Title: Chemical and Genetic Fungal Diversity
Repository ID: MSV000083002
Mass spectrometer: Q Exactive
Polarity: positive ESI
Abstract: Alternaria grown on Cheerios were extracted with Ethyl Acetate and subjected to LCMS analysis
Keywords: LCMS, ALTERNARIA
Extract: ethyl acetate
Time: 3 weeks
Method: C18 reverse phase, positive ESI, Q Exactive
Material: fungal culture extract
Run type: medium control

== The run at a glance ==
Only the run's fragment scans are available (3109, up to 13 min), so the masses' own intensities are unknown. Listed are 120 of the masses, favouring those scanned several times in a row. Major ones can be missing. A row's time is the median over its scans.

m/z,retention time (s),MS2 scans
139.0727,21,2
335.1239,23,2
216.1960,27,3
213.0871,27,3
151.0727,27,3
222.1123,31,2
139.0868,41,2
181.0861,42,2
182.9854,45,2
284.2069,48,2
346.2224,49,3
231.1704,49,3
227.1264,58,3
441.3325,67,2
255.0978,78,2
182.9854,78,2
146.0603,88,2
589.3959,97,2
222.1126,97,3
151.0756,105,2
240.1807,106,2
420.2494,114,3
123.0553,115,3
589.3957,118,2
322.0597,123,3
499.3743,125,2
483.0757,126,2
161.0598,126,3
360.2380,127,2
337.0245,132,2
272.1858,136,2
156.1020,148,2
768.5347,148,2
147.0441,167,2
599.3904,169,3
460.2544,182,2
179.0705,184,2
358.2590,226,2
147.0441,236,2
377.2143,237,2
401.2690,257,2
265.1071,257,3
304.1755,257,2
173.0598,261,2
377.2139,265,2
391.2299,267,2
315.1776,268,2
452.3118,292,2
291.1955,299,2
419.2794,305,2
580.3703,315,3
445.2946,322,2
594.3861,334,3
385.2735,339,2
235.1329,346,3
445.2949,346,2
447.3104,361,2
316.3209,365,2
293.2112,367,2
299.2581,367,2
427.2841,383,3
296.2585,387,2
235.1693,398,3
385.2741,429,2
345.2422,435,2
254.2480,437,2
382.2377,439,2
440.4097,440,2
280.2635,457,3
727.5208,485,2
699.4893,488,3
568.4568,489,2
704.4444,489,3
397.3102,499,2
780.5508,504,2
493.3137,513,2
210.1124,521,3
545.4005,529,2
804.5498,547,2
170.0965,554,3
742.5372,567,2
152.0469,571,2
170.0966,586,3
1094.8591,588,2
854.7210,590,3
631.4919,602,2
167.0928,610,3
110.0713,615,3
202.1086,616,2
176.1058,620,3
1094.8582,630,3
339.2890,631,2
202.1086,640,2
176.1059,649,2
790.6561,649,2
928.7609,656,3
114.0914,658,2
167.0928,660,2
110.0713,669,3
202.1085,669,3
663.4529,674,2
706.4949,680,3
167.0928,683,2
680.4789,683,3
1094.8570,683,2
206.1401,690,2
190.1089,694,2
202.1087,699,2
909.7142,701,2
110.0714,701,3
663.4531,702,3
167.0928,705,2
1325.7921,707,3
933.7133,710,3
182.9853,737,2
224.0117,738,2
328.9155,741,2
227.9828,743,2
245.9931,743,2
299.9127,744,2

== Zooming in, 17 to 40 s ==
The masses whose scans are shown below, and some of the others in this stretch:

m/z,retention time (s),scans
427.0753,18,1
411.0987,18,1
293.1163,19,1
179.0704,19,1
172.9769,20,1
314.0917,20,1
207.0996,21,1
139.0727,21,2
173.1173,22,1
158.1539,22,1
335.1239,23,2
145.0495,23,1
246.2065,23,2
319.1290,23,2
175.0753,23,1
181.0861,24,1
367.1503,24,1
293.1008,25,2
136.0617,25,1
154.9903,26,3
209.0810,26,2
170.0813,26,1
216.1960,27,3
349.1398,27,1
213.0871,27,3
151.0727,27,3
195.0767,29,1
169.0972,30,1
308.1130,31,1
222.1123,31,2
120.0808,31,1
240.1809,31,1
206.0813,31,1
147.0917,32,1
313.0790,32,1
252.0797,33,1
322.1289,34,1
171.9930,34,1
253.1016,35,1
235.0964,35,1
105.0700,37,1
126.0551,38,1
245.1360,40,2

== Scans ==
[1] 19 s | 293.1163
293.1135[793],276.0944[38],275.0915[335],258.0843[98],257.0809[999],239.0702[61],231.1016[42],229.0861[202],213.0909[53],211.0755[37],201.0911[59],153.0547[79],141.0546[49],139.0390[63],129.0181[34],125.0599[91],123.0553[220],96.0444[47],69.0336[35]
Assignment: Likely calcium adduct ion: CaC10H23NO6+.

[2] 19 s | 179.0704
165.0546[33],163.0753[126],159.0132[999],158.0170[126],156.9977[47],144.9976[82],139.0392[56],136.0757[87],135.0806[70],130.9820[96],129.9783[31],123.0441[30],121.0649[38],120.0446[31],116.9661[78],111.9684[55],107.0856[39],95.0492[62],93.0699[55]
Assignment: Tentative composition C10H11O3+. Some main peaks are unassigned, so the spectrum may be mixed.

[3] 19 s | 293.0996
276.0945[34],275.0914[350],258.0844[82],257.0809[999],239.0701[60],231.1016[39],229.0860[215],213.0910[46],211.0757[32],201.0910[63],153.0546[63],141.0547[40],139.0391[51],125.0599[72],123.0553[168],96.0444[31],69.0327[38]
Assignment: Tentative composition C13H18NaO6+. This ion alone may not settle the call.

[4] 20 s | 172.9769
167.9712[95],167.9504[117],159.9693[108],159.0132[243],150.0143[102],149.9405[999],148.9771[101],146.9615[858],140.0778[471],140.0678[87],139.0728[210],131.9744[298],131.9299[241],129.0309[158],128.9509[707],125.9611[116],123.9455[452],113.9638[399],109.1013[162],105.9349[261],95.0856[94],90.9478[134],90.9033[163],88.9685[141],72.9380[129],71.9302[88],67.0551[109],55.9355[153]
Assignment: Likely inorganic or metal-containing ion.

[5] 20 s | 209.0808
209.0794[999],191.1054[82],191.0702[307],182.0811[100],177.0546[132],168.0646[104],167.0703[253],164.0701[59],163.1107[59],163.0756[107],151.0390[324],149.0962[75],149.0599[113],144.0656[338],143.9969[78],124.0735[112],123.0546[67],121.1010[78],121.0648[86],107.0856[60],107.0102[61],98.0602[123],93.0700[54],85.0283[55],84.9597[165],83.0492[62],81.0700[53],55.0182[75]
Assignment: Mass differences fit H2O to 191.0702, CH4O to 177.0546, C2H2O to 167.0703, C2H4O2 to 149.0599. Fragments with one fitting formula: 149.0962 C10H13O+, 121.1010 C9H13+, 121.0648 C8H9O+, 107.0856 C8H11+, 98.0602 C5H8NO+, 93.0700 C7H9+, 85.0283 C4H5O2+, 83.0492 C5H7O+, 81.0700 C6H9+, 55.0182 C3H3O+.

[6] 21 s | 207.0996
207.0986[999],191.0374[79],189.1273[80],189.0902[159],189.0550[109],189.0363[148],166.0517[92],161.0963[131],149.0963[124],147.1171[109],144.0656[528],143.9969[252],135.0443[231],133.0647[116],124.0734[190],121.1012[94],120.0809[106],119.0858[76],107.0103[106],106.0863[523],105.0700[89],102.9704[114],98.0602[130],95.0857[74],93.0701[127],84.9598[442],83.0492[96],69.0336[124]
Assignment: Mass differences fit H2O to 189.0902. Fragments with one fitting formula: 144.0656 C6H10NO3+, 121.1012 C9H13+, 106.0863 C4H12NO2+, 98.0602 C5H8NO+, 95.0857 C7H11+, 93.0701 C7H9+, 83.0492 C5H7O+, 69.0336 C4H5O+.

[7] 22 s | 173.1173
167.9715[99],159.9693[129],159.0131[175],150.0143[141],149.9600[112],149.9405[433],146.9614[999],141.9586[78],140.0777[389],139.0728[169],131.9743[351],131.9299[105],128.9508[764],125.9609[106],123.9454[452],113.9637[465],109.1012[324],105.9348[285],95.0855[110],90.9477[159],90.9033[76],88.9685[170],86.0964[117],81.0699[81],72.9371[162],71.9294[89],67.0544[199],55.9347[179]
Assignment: Mass differences fit CH2O2 + H2O to 109.1012. Fragments with one fitting formula: 109.1012 C8H13+, 95.0855 C7H11+, 81.0699 C6H9+, 67.0544 C5H7+.

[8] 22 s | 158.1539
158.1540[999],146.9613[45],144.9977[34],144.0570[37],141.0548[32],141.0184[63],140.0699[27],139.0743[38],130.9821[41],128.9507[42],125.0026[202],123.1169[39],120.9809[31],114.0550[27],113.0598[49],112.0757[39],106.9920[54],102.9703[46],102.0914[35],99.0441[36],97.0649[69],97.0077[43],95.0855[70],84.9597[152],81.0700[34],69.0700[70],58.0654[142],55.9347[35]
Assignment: Tentative composition C9H20NO+.

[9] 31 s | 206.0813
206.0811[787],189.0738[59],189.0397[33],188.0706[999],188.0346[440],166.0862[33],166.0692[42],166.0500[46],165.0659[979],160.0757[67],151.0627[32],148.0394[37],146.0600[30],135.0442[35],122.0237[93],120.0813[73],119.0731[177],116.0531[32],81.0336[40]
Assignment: C11H12NO3+; most likely C11H11NO3 as [M+H]+. No structure assigned.

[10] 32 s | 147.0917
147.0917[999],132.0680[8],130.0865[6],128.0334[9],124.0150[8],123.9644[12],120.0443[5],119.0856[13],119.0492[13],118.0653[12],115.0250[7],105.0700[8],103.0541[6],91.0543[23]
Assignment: Ion formula C9H11N2+; adduct and structure open.

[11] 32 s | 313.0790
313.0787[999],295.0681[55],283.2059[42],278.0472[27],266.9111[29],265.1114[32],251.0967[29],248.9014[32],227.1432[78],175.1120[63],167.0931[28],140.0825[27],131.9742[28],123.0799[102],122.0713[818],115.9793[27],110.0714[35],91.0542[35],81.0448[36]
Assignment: Tentative composition C12H17N4O2S2+.
Annotated peaks: m/z 81.0448 C4H5N2+; m/z 91.0542 C7H7+; m/z 110.0714 C5H8N3+; m/z 122.0713 C6H8N3+; m/z 123.0799 C8H11O+; m/z 295.0681 C12H15N4OS2+; m/z 313.0787 C12H17N4O2S2+ precursor

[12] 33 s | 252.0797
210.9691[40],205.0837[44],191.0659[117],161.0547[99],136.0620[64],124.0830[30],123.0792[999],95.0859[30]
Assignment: Ranked ion formulas (unconfirmed): C11H14N3O2S+ 0.11.

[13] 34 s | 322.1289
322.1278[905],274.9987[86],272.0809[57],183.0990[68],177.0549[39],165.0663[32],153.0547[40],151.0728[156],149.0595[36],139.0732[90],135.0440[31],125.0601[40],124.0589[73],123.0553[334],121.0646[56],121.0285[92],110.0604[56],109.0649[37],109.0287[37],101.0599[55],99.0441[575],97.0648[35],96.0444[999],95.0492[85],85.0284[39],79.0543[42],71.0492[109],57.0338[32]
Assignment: Fragments with one fitting formula: 123.0553 C6H7N2O+, 121.0646 C8H9O+, 110.0604 C6H8NO+, 101.0599 C5H9O2+, 99.0441 C5H7O2+, 96.0444 C5H6NO+, 95.0492 C6H7O+, 71.0492 C4H7O+. Ranked ion formulas (unconfirmed): C8H26N3O6P2+ 0.09.

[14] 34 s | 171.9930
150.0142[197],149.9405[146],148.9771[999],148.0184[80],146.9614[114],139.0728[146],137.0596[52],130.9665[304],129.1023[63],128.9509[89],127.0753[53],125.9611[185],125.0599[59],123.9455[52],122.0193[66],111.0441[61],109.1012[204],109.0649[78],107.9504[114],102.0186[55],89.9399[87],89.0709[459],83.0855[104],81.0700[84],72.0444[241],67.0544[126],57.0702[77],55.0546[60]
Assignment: Likely inorganic or metal-containing ion.

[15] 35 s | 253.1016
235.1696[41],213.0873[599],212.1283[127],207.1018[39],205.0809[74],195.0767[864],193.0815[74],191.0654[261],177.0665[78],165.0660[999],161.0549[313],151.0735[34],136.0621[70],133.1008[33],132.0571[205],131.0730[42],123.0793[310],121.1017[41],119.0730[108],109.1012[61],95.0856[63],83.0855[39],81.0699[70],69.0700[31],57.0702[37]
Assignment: Fragments with one fitting formula: 109.1012 C8H13+, 95.0856 C7H11+, 81.0699 C6H9+.

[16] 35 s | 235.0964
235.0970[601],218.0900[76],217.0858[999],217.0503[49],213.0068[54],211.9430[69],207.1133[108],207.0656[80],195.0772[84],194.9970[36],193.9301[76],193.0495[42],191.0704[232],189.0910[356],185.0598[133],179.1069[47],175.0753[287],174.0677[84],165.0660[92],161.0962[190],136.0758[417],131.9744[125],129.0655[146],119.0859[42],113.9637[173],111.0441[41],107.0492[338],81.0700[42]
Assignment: C13H15O4+; most likely C13H14O4 as [M+H]+. No structure assigned.
Annotated peaks: m/z 81.0700 C6H9+; m/z 107.0492 C7H7O+; m/z 111.0441 C6H7O2+; m/z 119.0859 C9H11+; m/z 161.0962 C11H13O+; m/z 175.0753 C11H11O2+; m/z 179.1069 C11H15O2+; m/z 185.0598 C12H9O2+; m/z 189.0910 C12H13O2+; m/z 191.0704 C11H11O3+; m/z 193.0495 C10H9O4+; m/z 207.0656 C11H11O4+; m/z 217.0858 C13H13O3+; m/z 235.0970 C13H15O4+ precursor

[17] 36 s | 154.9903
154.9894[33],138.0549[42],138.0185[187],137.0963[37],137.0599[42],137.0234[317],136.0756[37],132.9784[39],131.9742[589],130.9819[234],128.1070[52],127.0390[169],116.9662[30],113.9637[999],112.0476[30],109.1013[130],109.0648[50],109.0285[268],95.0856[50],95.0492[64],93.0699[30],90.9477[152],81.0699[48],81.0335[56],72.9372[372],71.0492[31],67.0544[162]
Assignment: Likely iron adduct ion: FeC4H7N2O+.

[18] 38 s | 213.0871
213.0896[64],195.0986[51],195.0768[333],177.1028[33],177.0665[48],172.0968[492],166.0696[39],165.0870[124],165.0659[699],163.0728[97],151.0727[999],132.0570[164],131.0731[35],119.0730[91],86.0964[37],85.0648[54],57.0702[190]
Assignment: Tentatively NC(CO)C(O)c1ccc([N+](=O)[O-])cc1 (C9H12N2O4, [M+H]+).

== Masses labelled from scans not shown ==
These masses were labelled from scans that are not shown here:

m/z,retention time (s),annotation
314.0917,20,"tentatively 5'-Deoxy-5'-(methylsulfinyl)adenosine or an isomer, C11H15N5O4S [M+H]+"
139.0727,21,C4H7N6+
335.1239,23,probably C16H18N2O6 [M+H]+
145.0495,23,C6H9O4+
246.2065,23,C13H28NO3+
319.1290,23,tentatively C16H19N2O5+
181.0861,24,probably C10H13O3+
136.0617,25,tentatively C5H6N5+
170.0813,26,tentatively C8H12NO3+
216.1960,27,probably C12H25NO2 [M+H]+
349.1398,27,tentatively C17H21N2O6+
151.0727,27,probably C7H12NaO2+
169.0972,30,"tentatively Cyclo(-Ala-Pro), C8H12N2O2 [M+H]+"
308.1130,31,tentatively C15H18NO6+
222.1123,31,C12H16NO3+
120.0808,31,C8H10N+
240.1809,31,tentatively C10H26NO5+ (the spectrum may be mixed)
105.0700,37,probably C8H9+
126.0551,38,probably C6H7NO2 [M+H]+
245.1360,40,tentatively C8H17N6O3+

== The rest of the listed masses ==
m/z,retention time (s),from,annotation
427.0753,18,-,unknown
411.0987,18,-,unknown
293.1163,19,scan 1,probably a calcium adduct ion
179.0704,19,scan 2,tentatively C10H11O3+ (the spectrum may be mixed)
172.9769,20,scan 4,probably an inorganic or metal-containing ion
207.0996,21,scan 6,unknown
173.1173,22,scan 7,unknown
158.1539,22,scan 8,tentatively C9H20NO+
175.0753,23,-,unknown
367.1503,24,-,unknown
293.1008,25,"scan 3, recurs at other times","tentatively C13H18NaO6+ (perhaps background, or a peak's tail)"
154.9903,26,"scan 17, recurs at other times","probably an iron adduct ion (perhaps background, or a peak's tail)"
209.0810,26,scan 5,unknown
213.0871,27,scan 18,"tentatively NC(CO)C(O)c1ccc([N+](=O)[O-])cc1, C9H12N2O4 [M+H]+"
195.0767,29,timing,probably [M+H-H2O]+ of the molecule that gives 213.0871 (tentatively NC(CO)C(O)c1ccc([N+](=O)[O-])cc1)
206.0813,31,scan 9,probably C11H11NO3 [M+H]+
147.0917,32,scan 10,probably C9H11N2+
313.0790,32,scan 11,tentatively C12H17N4O2S2+
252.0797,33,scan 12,unknown
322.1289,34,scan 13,unknown
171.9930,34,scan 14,probably an inorganic or metal-containing ion
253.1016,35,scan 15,unknown
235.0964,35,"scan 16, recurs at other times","probably C13H14O4 [M+H]+ (perhaps background, or a peak's tail)"

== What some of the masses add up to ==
- At 27 s, 2 masses probably come from one molecule, tentatively NC(CO)C(O)c1ccc([N+](=O)[O-])cc1 (C9H12N2O4): 213.0871 [M+H]+ and 195.0767 [M+H-H2O]+.